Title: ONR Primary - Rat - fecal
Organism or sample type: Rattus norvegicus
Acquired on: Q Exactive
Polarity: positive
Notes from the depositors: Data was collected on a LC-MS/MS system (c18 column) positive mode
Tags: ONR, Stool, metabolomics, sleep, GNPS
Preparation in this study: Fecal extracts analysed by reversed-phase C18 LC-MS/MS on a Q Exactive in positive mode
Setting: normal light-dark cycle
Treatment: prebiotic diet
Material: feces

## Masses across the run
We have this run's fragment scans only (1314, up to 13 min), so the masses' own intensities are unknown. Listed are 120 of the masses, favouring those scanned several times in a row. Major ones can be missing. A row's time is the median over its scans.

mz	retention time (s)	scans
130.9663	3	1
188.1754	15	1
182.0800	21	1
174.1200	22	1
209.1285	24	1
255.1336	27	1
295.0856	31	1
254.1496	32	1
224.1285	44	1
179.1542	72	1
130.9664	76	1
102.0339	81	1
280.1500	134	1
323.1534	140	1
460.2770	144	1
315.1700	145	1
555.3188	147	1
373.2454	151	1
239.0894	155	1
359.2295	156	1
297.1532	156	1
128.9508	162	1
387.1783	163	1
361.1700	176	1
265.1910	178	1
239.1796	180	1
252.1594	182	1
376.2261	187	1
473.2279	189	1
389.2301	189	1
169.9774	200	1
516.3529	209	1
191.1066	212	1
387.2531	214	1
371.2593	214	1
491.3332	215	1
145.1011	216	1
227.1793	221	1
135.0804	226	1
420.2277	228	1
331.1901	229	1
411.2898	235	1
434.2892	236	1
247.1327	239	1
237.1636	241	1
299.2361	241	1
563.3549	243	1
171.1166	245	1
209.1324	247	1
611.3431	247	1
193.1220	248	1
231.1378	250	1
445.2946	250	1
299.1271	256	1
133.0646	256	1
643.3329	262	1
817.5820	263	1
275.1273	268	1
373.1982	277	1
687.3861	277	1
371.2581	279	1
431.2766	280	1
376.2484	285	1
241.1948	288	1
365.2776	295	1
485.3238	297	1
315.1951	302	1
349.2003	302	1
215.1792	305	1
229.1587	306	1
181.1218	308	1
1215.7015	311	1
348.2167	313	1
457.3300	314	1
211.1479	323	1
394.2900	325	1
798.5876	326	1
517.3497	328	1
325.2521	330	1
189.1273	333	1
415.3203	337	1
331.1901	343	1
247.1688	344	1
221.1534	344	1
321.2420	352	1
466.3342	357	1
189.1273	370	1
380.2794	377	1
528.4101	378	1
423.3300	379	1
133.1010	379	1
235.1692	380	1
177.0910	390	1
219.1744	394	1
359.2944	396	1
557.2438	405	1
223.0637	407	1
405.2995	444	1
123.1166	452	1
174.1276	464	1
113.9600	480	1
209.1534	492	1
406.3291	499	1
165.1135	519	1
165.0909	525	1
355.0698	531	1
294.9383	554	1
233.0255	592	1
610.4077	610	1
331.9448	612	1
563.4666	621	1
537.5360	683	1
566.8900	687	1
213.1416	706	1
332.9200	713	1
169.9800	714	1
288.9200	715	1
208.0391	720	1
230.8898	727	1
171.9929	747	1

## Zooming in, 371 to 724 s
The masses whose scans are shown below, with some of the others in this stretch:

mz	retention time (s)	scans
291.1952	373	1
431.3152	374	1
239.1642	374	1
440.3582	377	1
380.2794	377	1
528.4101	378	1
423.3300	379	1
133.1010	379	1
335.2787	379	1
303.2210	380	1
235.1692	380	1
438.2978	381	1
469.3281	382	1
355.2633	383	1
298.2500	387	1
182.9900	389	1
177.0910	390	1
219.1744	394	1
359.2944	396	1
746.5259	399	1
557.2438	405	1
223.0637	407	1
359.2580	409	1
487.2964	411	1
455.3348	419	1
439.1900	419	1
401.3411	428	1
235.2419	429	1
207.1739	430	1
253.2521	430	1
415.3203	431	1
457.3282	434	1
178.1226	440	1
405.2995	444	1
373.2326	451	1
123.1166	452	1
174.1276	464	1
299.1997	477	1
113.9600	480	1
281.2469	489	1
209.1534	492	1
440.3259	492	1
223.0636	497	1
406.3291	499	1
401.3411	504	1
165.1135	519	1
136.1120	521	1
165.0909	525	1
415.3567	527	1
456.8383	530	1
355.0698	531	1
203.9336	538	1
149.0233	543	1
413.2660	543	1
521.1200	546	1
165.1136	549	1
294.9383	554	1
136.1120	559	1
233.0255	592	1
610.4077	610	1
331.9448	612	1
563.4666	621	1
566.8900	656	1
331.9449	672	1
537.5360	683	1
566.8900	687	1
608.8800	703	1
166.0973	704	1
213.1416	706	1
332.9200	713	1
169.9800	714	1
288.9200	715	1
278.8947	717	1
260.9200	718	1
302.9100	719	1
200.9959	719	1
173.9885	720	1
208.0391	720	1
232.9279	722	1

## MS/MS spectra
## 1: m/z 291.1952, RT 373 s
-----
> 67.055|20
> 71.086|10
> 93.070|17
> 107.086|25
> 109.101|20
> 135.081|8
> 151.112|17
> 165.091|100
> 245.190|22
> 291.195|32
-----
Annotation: The ion is C18H27O3+. (p = 0.99).
Peak assignments: 67.055 C5H7+; 71.086 C5H11+; 93.070 C7H9+; 107.086 C8H11+; 109.101 C8H13+; 135.081 C9H11O+; 151.112 C10H15O+; 165.091 C10H13O2+; 245.190 C17H25O+ (loss of CH2O2); 291.195 precursor

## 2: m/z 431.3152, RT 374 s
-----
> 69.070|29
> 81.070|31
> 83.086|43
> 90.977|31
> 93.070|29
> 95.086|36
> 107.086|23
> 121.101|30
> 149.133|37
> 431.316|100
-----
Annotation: The ion is C27H43O4+. (p = 0.95).
Peak assignments: 69.070 C5H9+; 81.070 C6H9+; 83.086 C6H11+; 93.070 C7H9+; 95.086 C7H11+; 107.086 C8H11+; 121.101 C9H13+; 149.133 C11H17+; 431.316 precursor

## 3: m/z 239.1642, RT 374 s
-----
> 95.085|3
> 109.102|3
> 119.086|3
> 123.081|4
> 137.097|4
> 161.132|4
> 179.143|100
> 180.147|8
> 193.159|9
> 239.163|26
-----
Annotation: The ion is C14H23O3+. (p = 1.00).
Peak assignments: 137.097 C9H13O+; 161.132 C12H17+ (loss of C2H6O3); 179.143 C12H19O+ (loss of C2H4O2); 193.159 C13H21O+ (loss of CH2O2); 239.163 precursor

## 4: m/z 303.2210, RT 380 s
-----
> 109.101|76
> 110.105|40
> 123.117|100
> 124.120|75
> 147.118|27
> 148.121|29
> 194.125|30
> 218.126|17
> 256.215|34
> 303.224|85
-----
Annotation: By mass alone: 123.117 C9H15+, 109.101 C8H13+. No formula scored well. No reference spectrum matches.

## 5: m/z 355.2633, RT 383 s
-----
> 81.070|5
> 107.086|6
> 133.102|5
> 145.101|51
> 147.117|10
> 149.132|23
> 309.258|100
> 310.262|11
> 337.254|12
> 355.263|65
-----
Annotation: The ion is C24H35O2+. (p = 1.00). Class: Steroids and steroid derivatives.
Peak assignments: 81.070 C6H9+; 107.086 C8H11+; 133.102 C10H13+; 145.101 C11H13+; 147.117 C11H15+; 149.132 C11H17+; 309.258 C23H33+ (loss of CH2O2); 337.254 C24H33O+ (loss of H2O); 355.263 precursor

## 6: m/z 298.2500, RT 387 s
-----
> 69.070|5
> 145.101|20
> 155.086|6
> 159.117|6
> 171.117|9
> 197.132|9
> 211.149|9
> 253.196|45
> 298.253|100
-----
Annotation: By mass alone: 69.070 C5H9+. No formula scored well. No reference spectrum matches.

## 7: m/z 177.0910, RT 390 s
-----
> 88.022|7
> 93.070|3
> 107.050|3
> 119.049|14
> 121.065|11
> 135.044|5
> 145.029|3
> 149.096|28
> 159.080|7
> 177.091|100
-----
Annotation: The ion is C11H13O2+. (p = 1.00).
Peak assignments: 93.070 C7H9+ (loss of C4H4O2); 107.050 C7H7O+ (loss of C4H6O); 119.049 C8H7O+ (loss of C3H6O); 121.065 C8H9O+ (loss of C3H4O); 135.044 C8H7O2+ (loss of C3H6); 149.096 C10H13O+ (loss of CO); 159.080 C11H11O+ (loss of H2O); 177.091 precursor

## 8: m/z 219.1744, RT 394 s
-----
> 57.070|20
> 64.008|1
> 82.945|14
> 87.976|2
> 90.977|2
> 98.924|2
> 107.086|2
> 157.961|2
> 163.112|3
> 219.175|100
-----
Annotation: The ion is C15H23O+. A better scan would help confirm this. (p = 0.97).
Peak assignments: 57.070 C4H9+; 107.086 C8H11+; 163.112 C11H15O+ (loss of C4H8); 219.175 precursor
Ranked candidates for C15H22O [M+H]+: 11% 3,5-Di-tert-butylbenzaldehyde, CC(C)(C)c1cc(C=O)cc(C(C)(C)C)c1; 89% none of these

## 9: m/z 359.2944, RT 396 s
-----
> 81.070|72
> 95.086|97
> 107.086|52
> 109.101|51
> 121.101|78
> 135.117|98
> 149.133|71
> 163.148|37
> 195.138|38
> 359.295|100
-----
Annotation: C24H40O3, seen as [M+H-H2O]+. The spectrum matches Lithocholic acid, CC(CCC(=O)O)C1CCC2C3CCC4CC(O)CCC4(C)C3CCC12C (MSI level 2). Belongs to Lipids and lipid-like molecules > Steroids and steroid derivatives.
Peak assignments: 81.070 C6H9+; 95.086 C7H11+; 107.086 C8H11+; 109.101 C8H13+; 121.101 C9H13+; 135.117 C10H15+; 149.133 C11H17+; 163.148 C12H19+; 195.138 C12H19O2+; 359.295 precursor

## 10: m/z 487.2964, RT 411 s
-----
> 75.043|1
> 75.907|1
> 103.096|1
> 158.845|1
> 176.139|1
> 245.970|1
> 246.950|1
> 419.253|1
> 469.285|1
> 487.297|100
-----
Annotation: Tentative composition C26H44N2NaO3S+. This ion alone may not settle the call.

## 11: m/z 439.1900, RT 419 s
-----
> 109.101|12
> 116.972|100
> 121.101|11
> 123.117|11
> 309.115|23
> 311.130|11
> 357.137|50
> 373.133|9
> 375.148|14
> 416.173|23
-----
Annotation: By mass alone: 123.117 C9H15+, 121.101 C9H13+, 109.101 C8H13+. No formula scored well. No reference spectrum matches.

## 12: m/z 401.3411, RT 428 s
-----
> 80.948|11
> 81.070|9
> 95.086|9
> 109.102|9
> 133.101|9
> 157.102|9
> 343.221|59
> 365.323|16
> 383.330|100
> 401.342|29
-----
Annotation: Likely formula C27H44O2 ([M+H]+, ion C27H45O2+). (p = 0.86).
Peak assignments: 81.070 C6H9+; 95.086 C7H11+; 109.102 C8H13+; 133.101 C10H13+; 157.102 C12H13+; 383.330 C27H43O+ (loss of H2O); 401.342 precursor
Ranked candidates for C27H44O2 [M+H]+: 32% alfacalcidol, C=C1C(=CC=C2CCCC3(C)C2CCC3C(C)CCCC(C)C)CC(O)CC1O; 9% cholesta-5,7-dien-3beta,25-diol, CC(CCCC(C)(C)O)C1CCC2C3=CC=C4CC(O)CCC4(C)C3CCC21C; 5% Colestolone, CC(C)CCCC(C)C1CC(=O)C2=C3CCC4CC(O)CCC4(C)C3CCC21C; 54% none of these

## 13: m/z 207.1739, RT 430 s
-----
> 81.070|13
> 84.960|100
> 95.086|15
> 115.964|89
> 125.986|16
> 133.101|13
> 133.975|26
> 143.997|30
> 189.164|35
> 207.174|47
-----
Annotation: The ion is C14H23O+. Some main peaks are unassigned, so the spectrum may be mixed.

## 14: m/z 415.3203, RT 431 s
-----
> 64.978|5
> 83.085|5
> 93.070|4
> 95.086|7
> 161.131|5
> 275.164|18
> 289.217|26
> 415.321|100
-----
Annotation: The ion is C27H43O3+. A better scan would help confirm this. (p = 0.95).
Peak assignments: 83.085 C6H11+; 93.070 C7H9+; 95.086 C7H11+; 275.164 C17H23O3+; 289.217 C19H29O2+; 415.321 precursor
Ranked candidates for C27H42O3 [M+H]+: 6% CCCCCCC(C)(C)c1cc2c(c3c1CCCO3)C1CC(O)CCC1C(C)(C)O2; 5% CCCCCCC(C)(C)c1cc(OC(C)C)c2c(c1)OC(C)(C)C1CCC(=O)CC21; 5% C=C(CCC(C)C1CCC2=C3OC(=O)C4CC(O)CCC4(C)C3CCC21C)C(C)C; 84% none of these

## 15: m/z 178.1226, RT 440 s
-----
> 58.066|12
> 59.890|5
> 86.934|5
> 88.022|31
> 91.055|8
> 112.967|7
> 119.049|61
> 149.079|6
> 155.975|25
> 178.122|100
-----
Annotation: The ion is C11H16NO+. (p = 1.00).
Peak assignments: 58.066 C3H8N+; 91.055 C7H7+ (loss of C4H9NO); 119.049 C8H7O+ (loss of C3H9N); 178.122 precursor
Ranked candidates for C11H16NO [M]+: 23% trimethyl(phenacyl)azanium, C[N+](C)(C)CC(=O)c1ccccc1; 18% (3-formylphenyl)methyl-trimethylazanium, C[N+](C)(C)Cc1cccc(C=O)c1; 17% (2-formylphenyl)methyl-trimethylazanium, C[N+](C)(C)Cc1ccccc1C=O; 4% (4-formylphenyl)methyl-trimethylazanium, C[N+](C)(C)Cc1ccc(C=O)cc1; 38% none of these

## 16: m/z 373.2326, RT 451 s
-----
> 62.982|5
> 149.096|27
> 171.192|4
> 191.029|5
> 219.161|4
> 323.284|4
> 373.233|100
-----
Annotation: By mass alone: 149.096 C10H13O+. Candidate ion formulas, none certain: C18H33N2O6+, score 0.20. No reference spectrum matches.

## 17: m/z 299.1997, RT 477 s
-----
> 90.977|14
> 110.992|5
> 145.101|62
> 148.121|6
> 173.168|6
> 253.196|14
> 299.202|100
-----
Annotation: Tentative composition C20H27O2+. (p = 0.86).
Peak assignments: 145.101 C11H13+; 253.196 C19H25+ (loss of CH2O2); 299.202 precursor

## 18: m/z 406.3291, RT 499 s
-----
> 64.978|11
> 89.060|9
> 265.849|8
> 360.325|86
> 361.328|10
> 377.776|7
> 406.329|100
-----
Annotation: Tentative composition C23H45NNaO3+. A better scan would help confirm this. (p = 0.80).
Peak assignments: 360.325 C22H43NNaO+ (loss of CH2O2); 406.329 precursor
Ranked candidates for C23H45NO3 [M+Na]+: 29% Serinolamide A, CCCCCCCCCCCCCC=CCCC(=O)N(C)C(CO)COC; 71% none of these

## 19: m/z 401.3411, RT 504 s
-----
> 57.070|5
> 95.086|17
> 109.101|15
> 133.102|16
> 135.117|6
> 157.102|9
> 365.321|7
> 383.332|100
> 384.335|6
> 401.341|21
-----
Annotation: [M+H]+ of C27H44O2; a weak lead is 7-Oxocholesterol, CC(C)CCCC(C)C1CCC2C3C(=O)C=C4CC(O)CCC4(C)C3CCC12C or something close to it. (p = 0.54). Class: Steroids and steroid derivatives.
Peak assignments: 57.070 C4H9+; 95.086 C7H11+; 109.101 C8H13+; 133.102 C10H13+; 135.117 C10H15+; 157.102 C12H13+; 365.321 C27H41+ (loss of 2 H2O); 383.332 C27H43O+ (loss of H2O); 401.341 precursor
Ranked candidates for C27H44O2 [M+H]+: 16% 7-Oxocholesterol, CC(C)CCCC(C)C1CCC2C3C(=O)C=C4CC(O)CCC4(C)C3CCC12C; 12% alfacalcidol, C=C1C(=CC=C2CCCC3(C)C2CCC3C(C)CCCC(C)C)CC(O)CC1O; 6% cholesta-5,7-dien-3beta,25-diol, CC(CCCC(C)(C)O)C1CCC2C3=CC=C4CC(O)CCC4(C)C3CCC21C; 4% C=C1CCC(O)CC1=CC=C1CC(O)CC2(C)C1CCC2C(C)CCCC(C)C; 4% cholesta-5,7-dien-3beta,4beta-diol, CC(C)CCCC(C)C1CCC2C3=CC=C4C(O)C(O)CCC4(C)C3CCC21C; 58% none of these

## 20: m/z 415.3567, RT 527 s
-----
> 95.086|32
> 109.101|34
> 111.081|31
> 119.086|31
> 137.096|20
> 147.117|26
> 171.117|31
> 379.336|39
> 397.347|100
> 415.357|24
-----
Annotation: Likely formula C28H46O2 ([M+H]+, ion C28H47O2+). (p = 0.88). Class: Steroids and steroid derivatives.
Peak assignments: 95.086 C7H11+; 109.101 C8H13+; 111.081 C7H11O+; 119.086 C9H11+; 137.096 C9H13O+; 147.117 C11H15+; 171.117 C13H15+; 379.336 C28H43+ (loss of 2 H2O); 397.347 C28H45O+ (loss of H2O); 415.357 precursor

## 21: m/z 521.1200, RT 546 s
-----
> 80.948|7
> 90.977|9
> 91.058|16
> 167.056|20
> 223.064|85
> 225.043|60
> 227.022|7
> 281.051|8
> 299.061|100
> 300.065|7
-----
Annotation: Reads as siloxane background ion. (p = 0.95)

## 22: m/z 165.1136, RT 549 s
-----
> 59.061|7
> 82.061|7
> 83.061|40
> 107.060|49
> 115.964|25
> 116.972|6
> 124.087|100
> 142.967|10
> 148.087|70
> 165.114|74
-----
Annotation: The ion is C8H13N4+. (p = 1.00).
Peak assignments: 59.061 C2H7N2+; 83.061 C4H7N2+ (loss of C4H6N2); 107.060 C6H7N2+ (loss of C2H6N2); 124.087 C6H10N3+ (loss of C2H3N); 148.087 C8H10N3+ (loss of NH3); 165.114 precursor

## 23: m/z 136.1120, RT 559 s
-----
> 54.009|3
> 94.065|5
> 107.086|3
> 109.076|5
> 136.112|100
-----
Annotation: The ion is C9H14N+. (p = 1.00).
Peak assignments: 94.065 C6H8N+ (loss of C3H6); 107.086 C8H11+ (loss of CH3N); 136.112 precursor

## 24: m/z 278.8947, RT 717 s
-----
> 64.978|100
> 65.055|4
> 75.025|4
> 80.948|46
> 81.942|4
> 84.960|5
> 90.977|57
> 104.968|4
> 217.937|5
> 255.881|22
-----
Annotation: Reads as inorganic or metal-containing ion. (p = 0.80)

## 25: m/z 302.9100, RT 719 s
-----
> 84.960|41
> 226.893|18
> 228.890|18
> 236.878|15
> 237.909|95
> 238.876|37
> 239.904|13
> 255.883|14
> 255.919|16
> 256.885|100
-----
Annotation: Reads as inorganic or metal-containing ion. (p = 0.80)

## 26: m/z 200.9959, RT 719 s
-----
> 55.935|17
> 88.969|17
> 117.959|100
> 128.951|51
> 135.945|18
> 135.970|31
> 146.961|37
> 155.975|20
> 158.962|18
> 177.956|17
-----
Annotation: Reads as inorganic or metal-containing ion. (p = 0.80)

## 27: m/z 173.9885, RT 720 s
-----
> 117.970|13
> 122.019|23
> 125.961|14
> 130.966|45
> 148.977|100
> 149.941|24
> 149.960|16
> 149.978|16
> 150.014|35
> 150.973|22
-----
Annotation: Reads as inorganic or metal-containing ion. (p = 0.80)

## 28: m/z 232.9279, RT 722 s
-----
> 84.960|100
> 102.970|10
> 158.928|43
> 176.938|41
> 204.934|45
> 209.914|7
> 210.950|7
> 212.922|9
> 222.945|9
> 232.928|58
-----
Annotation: Reads as inorganic or metal-containing ion. (p = 0.80)

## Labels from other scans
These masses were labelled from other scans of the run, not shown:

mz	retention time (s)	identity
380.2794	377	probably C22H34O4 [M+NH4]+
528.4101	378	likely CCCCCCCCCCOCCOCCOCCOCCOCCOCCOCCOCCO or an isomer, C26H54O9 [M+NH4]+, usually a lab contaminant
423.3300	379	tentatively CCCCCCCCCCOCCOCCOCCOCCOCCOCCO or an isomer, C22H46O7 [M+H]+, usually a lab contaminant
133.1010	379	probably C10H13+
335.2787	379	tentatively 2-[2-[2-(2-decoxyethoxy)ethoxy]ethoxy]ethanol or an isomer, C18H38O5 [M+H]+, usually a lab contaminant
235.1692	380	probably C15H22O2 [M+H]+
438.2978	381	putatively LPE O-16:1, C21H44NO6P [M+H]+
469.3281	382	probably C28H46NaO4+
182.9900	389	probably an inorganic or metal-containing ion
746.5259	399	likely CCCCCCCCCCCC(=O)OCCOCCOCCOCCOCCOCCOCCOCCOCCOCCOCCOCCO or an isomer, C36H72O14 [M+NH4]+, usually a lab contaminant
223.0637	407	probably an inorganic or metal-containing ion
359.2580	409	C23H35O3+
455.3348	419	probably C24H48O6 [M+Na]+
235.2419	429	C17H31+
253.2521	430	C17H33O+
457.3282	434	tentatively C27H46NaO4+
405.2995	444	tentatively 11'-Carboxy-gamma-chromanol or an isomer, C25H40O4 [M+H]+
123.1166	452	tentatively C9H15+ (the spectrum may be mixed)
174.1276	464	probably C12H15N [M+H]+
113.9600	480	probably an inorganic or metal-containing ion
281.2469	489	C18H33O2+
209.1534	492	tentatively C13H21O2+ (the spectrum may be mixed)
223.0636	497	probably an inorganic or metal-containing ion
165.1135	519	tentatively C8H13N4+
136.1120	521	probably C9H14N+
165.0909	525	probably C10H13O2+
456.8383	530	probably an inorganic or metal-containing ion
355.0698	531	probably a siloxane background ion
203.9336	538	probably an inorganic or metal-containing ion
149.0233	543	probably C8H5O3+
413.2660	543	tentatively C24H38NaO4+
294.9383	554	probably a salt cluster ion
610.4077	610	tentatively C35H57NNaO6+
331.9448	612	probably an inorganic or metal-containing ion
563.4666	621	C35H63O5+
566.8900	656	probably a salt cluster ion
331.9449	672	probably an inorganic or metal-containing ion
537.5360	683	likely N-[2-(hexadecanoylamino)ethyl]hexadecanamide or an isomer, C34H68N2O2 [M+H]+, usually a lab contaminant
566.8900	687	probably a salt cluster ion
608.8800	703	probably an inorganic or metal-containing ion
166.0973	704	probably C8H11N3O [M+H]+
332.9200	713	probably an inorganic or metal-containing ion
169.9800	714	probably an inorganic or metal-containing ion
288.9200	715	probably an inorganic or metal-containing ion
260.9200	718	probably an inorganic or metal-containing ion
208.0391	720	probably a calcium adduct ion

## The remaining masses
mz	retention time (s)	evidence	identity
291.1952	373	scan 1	C18H27O3+
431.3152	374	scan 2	C27H43O4+
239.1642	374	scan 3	C14H23O3+
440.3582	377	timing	probably [M+NH4]+ of the molecule that gives 423.3300 (tentatively CCCCCCCCCCOCCOCCOCCOCCOCCOCCO or an isomer), usually a lab contaminant
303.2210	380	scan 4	no label
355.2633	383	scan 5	C24H35O2+
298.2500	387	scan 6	no label
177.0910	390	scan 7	C11H13O2+
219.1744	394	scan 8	probably C15H23O+
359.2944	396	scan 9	putatively Lithocholic acid, C24H40O3 [M+H-H2O]+
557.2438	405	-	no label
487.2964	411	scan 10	tentatively C26H44N2NaO3S+
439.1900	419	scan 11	no label
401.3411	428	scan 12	probably C27H44O2 [M+H]+
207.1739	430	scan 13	probably C14H23O+ (the spectrum may be mixed)
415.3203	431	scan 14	probably C27H43O3+
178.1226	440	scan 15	C11H16NO+
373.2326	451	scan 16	no label
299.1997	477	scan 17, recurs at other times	tentatively C20H27O2+ (perhaps background, or a peak's tail)
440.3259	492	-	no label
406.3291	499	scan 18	tentatively C23H45NNaO3+
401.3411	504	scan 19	tentatively 7-Oxocholesterol or an isomer, C27H44O2 [M+H]+
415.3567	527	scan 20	probably C28H46O2 [M+H]+
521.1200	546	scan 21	probably a siloxane background ion
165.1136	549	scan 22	C8H13N4+
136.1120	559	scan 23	C9H14N+
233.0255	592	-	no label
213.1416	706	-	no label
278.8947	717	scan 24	probably an inorganic or metal-containing ion
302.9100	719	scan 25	probably an inorganic or metal-containing ion
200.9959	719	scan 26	probably an inorganic or metal-containing ion
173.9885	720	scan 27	probably an inorganic or metal-containing ion
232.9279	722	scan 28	probably an inorganic or metal-containing ion

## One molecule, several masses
- At 379 s, 2 masses probably come from one molecule, tentatively CCCCCCCCCCOCCOCCOCCOCCOCCOCCO or an isomer (C22H46O7), usually a lab contaminant: 423.3300 [M+H]+ and 440.3582 [M+NH4]+.